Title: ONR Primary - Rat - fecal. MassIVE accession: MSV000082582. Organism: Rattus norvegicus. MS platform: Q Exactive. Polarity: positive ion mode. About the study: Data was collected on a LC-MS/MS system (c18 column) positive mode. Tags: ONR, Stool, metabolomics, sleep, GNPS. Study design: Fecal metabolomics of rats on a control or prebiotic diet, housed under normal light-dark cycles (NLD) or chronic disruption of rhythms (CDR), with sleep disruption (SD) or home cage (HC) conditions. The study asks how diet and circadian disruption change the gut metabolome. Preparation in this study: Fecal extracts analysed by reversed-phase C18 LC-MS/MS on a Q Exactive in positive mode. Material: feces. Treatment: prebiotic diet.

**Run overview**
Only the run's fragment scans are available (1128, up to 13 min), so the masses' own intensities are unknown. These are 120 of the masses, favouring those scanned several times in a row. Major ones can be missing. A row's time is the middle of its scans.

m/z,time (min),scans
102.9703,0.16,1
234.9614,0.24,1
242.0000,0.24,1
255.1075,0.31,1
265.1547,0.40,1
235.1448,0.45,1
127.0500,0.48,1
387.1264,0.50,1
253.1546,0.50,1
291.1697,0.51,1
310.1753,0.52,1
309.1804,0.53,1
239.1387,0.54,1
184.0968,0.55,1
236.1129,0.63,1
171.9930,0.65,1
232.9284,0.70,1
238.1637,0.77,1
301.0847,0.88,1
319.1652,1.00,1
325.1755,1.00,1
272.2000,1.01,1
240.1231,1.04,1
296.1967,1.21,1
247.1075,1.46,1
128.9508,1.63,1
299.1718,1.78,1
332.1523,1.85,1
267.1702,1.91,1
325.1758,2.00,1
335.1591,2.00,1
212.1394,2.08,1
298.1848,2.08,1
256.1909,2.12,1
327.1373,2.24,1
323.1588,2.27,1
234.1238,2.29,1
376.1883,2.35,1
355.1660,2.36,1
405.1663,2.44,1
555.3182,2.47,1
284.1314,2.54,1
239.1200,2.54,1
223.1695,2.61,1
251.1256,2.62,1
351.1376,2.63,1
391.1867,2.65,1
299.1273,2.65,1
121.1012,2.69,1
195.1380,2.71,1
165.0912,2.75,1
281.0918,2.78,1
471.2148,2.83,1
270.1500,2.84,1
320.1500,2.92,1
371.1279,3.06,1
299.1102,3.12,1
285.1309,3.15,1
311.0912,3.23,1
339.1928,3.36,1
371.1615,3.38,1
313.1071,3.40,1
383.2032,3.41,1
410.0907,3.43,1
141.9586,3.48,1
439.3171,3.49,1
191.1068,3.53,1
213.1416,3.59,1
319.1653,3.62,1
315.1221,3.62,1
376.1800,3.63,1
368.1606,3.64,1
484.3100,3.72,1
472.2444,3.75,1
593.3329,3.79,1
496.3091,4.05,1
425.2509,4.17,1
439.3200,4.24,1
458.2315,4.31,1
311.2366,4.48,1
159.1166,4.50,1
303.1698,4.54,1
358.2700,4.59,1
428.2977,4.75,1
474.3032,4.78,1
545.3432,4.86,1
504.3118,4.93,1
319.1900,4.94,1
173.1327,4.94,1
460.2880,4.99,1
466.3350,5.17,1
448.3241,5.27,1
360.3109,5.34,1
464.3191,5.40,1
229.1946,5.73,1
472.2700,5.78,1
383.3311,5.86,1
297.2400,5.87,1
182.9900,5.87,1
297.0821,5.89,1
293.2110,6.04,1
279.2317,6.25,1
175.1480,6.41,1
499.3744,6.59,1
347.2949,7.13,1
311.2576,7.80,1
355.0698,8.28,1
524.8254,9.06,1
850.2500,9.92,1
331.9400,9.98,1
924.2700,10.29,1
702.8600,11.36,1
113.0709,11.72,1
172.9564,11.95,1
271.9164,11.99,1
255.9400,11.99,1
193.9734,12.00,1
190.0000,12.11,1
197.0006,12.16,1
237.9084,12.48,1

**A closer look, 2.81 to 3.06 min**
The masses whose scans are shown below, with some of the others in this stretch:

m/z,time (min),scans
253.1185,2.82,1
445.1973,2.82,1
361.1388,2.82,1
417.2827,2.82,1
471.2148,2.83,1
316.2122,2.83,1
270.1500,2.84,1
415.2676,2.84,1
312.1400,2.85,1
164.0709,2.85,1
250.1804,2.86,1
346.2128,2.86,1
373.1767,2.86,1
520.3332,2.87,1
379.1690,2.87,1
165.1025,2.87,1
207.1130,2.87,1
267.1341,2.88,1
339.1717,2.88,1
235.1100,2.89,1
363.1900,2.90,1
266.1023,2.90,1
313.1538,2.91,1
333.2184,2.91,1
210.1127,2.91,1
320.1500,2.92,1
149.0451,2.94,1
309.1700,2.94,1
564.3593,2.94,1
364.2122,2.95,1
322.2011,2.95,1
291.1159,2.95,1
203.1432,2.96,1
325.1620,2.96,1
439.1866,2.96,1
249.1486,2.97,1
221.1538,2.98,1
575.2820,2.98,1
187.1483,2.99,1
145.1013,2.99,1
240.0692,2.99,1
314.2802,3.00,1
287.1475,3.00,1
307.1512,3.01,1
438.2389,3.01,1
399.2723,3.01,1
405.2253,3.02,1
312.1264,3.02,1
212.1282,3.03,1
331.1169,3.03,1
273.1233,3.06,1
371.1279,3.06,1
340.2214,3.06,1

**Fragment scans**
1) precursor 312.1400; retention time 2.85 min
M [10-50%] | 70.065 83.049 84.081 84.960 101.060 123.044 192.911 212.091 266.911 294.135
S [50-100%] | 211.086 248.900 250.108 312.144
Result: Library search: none. No formula scored well. Low-mass fragments fit 101.060 C5H9O2+, 84.081 C5H10N+, 83.049 C5H7O+, 70.065 C4H8N+. Often a marker: 84.081 (lysine or pipecolate immonium), 70.065 (proline immonium); isomers are possible.

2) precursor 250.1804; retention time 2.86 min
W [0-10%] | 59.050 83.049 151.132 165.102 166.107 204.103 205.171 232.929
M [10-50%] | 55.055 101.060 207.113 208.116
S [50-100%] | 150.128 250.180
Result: Assigned ions: 150.128 C10H16N+, 101.060 C5H9O2+, 83.049 C5H7O+, 55.055 C4H7+. Composition C15H24NO2+; not identified further.

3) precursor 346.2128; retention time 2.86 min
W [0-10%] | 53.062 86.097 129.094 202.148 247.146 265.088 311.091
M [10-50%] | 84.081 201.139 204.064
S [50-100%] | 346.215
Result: Best ion formula, uncertain: C19H28N3O3+. Another ion of the same compound would help confirm this.

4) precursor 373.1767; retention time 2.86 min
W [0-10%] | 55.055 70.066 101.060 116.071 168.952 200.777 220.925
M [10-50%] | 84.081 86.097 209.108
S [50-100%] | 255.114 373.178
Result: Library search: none. Tentative formulas, best first: C20H25N2O5+ 0.29. Low-mass fragments fit 101.060 C5H9O2+, 86.097 C5H12N+, 84.081 C5H10N+, 70.066 C4H8N+, 55.055 C4H7+. Often a marker: 86.097 (leucine or isoleucine immonium), 84.081 (lysine or pipecolate immonium), 70.066 (proline immonium); isomers are possible.

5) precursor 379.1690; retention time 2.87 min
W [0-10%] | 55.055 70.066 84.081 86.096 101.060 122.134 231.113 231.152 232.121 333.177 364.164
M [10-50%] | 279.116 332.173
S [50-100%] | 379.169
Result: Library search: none. Tentative formulas, best first: C19H27N2O4S+ 0.29. Low-mass fragments fit 86.096 C5H12N+, 84.081 C5H10N+, 70.066 C4H8N+, 55.055 C4H7+.

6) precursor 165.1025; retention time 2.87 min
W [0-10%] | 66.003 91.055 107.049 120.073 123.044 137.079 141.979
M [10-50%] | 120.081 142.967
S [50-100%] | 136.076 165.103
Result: Fragments: 136.076 C8H10NO+, 120.081 C8H10N+, 107.049 C7H7O+, 91.055 C7H7+. Best ion formula, uncertain: C9H13N2O+.
Ranked candidates for C9H12N2O [M+H]+:
- 0.38 NC(=O)C(N)Cc1ccccc1
- 0.05 Kynuramine, NCCC(=O)c1ccccc1N
- 0.57 other

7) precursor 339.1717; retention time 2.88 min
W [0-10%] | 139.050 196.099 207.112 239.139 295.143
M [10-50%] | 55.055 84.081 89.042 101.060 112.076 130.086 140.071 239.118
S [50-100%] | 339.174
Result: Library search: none. Tentative formulas, best first: C20H23N2O3+ 0.15. Low-mass fragments fit 140.071 C7H10NO2+, 130.086 C6H12NO2+, 112.076 C6H10NO+, 84.081 C5H10N+, 55.055 C4H7+. Often a marker: 84.081 (lysine or pipecolate immonium); isomers are possible.

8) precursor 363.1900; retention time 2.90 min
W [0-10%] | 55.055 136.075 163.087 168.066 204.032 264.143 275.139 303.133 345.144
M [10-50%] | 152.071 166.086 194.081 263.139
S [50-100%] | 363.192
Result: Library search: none. No formula scored well. Low-mass fragments fit 152.071 C8H10NO2+, 55.055 C4H7+.

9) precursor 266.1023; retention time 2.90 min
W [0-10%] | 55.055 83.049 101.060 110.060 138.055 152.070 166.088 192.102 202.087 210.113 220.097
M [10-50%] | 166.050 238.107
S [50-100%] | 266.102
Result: Fragments: 238.107 C12H16NO4+, 210.113 C11H16NO3+, 166.050 C8H8NO3+, 138.055 C7H8NO2+, 101.060 C5H9O2+, 55.055 C4H7+. Composition C13H16NO5+; not identified further.

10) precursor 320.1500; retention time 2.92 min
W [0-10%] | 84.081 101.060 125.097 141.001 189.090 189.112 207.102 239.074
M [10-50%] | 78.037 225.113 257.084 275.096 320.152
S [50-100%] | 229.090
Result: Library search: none. Tentative formulas, best first: C17H22NO5+ 0.37. Low-mass fragments fit 125.097 C8H13O+, 84.081 C5H10N+.

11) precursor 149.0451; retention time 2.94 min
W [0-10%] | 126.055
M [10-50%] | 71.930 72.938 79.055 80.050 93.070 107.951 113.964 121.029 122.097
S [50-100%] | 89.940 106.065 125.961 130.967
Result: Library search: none. No formula scored well. Low-mass fragments fit 126.055 C6H8NO2+, 80.050 C5H6N+, 79.055 C6H7+.

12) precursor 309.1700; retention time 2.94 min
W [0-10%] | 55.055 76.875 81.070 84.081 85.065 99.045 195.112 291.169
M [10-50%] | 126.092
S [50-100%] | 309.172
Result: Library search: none. No formula scored well. Low-mass fragments fit 126.092 C7H12NO+, 85.065 C5H9O+, 84.081 C5H10N+, 81.070 C6H9+, 55.055 C4H7+. Often a marker: 84.081 (lysine or pipecolate immonium); isomers are possible.

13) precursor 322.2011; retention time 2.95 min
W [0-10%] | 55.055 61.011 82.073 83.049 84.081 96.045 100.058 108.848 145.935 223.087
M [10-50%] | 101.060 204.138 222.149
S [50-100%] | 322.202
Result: Composition C18H28NO4+; not identified further.

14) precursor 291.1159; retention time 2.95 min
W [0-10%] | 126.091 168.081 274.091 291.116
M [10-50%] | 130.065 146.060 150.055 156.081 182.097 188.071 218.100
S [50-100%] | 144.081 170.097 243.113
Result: Likely formula C15H18N2O2S ([M+H]+, ion C15H19N2O2S+).
Ranked candidates for C15H18N2O2S [M+H]+:
- 0.19 CSCCC1NC(C(=O)O)Cc2c1[nH]c1ccccc21 (in silico)
- 0.81 other

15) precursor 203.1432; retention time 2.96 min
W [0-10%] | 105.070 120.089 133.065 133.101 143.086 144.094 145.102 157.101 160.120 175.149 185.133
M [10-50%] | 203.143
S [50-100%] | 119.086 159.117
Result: Fragments: 185.133 C14H17+, 159.117 C12H15+, 119.086 C9H11+. Composition C14H19O+; not identified further.

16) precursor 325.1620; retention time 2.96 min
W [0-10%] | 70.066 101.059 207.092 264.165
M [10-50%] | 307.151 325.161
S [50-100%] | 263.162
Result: Likely formula C15H26O6 ([M+Na]+, ion C15H26NaO6+).

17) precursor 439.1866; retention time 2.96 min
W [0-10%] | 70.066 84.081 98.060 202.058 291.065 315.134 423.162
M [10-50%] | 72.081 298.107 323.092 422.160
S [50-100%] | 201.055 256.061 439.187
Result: Best ion formula, uncertain: C24H27N2O6+.

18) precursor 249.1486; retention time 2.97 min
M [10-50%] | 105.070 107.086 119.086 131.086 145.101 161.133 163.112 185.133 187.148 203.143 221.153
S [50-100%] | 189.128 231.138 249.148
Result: Fragments: 231.138 C15H19O2+, 203.143 C14H19O+, 189.128 C13H17O+, 161.133 C12H17+, 145.101 C11H13+, 107.086 C8H11+. Composition C15H21O3+; not identified further. Likely class: Prenol lipids.

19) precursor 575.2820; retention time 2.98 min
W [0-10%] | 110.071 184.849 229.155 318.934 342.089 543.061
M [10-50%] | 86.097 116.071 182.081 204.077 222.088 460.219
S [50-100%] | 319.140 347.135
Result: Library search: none. Tentative formulas, best first: C27H39N6O8+ 0.12. Low-mass fragments fit 116.071 C5H10NO2+, 110.071 C5H8N3+, 86.097 C5H12N+. Often a marker: 86.097 (leucine or isoleucine immonium); isomers are possible.

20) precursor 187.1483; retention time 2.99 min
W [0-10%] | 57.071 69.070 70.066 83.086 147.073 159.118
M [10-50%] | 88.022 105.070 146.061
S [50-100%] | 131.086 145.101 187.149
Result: Composition C14H19+; not identified further.

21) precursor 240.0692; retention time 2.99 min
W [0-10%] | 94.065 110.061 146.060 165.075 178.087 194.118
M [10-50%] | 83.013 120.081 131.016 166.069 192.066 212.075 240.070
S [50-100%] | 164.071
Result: Best ion formula, uncertain: C11H14NO3S+.
Ranked candidates for C11H13NO3S [M+H]+:
- 0.10 CSCCC1C(=O)OCc2ccc(C=O)n21
- 0.90 other

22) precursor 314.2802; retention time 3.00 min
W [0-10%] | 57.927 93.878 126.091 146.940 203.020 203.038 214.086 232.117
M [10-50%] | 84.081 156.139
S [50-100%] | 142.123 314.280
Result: Likely formula C17H35N3O2 ([M+H]+, ion C17H36N3O2+). This scan alone may not settle the call.

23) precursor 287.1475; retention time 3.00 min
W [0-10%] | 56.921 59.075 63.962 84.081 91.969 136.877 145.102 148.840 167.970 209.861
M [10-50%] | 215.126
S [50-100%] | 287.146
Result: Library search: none. No formula scored well. Low-mass fragments fit 145.102 C11H13+, 84.081 C5H10N+. Often a marker: 84.081 (lysine or pipecolate immonium); isomers are possible.

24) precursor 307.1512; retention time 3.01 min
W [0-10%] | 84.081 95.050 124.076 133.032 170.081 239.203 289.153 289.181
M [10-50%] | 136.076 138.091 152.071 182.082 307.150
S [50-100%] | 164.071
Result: Best ion formula, uncertain: C15H24NaO5+. Another ion of the same compound would help confirm this. Much of the strong signal is not assigned to this ion.

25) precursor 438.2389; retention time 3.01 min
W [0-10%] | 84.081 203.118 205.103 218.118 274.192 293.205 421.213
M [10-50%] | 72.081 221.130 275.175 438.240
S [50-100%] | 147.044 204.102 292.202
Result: Tentative: Dicoumaroyl Spermidine (C25H31N3O4, [M+H]+), O=C(C=Cc1ccc(O)cc1)NCCCCNCCCNC(=O)C=Cc1ccc(O)cc1, or a close isomer. Belongs to Benzenoids / Benzene and substituted derivatives.

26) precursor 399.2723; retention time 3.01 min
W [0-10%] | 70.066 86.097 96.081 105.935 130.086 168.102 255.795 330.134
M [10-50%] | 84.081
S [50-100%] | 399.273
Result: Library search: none. No formula scored well. Low-mass fragments fit 130.086 C6H12NO2+, 96.081 C6H10N+, 86.097 C5H12N+, 84.081 C5H10N+, 70.066 C4H8N+. Often a marker: 86.097 (leucine or isoleucine immonium), 84.081 (lysine or pipecolate immonium), 70.066 (proline immonium); isomers are possible.

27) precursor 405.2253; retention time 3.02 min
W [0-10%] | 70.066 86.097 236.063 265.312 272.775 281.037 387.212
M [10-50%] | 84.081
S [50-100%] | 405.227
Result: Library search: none. No formula scored well. Low-mass fragments fit 86.097 C5H12N+, 84.081 C5H10N+, 70.066 C4H8N+. Often a marker: 86.097 (leucine or isoleucine immonium), 84.081 (lysine or pipecolate immonium), 70.066 (proline immonium); isomers are possible.

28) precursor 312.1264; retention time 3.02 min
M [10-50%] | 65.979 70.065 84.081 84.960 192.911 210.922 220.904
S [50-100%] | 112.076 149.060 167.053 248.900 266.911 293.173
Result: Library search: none. No formula scored well. Low-mass fragments fit 112.076 C6H10NO+, 84.081 C5H10N+, 70.065 C4H8N+. Often a marker: 84.081 (lysine or pipecolate immonium), 70.065 (proline immonium); isomers are possible.

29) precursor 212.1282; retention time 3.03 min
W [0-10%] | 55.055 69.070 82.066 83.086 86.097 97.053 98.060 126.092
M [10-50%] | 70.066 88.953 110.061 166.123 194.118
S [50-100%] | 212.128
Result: Fragment formulas: 194.118 C11H16NO2+, 166.123 C10H16NO+, 110.061 C6H8NO+, 98.060 C5H8NO+, 83.086 C6H11+, 70.066 C4H8N+. Composition C11H18NO3+; not identified further.

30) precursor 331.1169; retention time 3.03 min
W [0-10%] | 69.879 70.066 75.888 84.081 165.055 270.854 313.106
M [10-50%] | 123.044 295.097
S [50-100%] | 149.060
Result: Likely formula C18H18O6 ([M+H]+, ion C18H19O6+). Likely class: Furanoid lignans.
Ranked candidates for C18H18O6 [M+H]+:
- 0.13 3,4-bis[(3,4-dihydroxyphenyl)methyl]oxolan-2-one, O=C1OCC(Cc2ccc(O)c(O)c2)C1Cc1ccc(O)c(O)c1
- 0.06 O=C1OCC(Cc2cc(O)cc(O)c2)C1Cc1cc(O)cc(O)c1 (in silico)
- 0.81 other

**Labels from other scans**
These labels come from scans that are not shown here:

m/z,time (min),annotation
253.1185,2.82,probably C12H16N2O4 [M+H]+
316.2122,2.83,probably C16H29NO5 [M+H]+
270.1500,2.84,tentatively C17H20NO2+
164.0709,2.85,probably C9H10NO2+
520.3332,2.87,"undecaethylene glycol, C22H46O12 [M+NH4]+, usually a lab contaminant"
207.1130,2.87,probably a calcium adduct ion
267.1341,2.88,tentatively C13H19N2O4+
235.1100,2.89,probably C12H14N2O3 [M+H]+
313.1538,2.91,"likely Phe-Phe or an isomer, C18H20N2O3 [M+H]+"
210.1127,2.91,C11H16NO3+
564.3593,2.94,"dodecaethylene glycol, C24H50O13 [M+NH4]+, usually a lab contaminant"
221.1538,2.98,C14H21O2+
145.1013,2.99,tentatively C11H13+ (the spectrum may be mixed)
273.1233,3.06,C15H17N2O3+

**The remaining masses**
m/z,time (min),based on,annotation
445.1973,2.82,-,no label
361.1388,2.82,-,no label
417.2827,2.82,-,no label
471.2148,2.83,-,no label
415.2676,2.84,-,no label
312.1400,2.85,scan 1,no label
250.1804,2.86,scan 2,C15H24NO2+
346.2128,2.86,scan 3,tentatively C19H28N3O3+
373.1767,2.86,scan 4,no label
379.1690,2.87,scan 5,no label
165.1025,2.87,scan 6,tentatively C9H13N2O+
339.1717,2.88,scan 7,no label
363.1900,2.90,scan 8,no label
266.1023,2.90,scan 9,C13H16NO5+
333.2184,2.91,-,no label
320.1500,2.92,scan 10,no label
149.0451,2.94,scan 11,no label
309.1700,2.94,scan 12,no label
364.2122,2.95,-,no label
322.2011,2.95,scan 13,C18H28NO4+
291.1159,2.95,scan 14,probably C15H18N2O2S [M+H]+
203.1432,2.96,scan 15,C14H19O+
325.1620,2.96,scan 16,probably C15H26O6 [M+Na]+
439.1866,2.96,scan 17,tentatively C24H27N2O6+
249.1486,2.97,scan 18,C15H21O3+
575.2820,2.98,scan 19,no label
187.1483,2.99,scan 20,C14H19+
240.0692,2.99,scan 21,tentatively C11H14NO3S+
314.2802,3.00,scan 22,probably C17H35N3O2 [M+H]+
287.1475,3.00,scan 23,no label
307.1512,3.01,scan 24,tentatively C15H24NaO5+ (the spectrum may be mixed)
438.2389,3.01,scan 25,"tentatively Dicoumaroyl Spermidine or an isomer, C25H31N3O4 [M+H]+"
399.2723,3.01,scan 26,no label
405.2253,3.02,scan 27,no label
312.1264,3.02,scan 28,no label
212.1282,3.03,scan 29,C11H18NO3+
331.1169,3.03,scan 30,probably C18H18O6 [M+H]+
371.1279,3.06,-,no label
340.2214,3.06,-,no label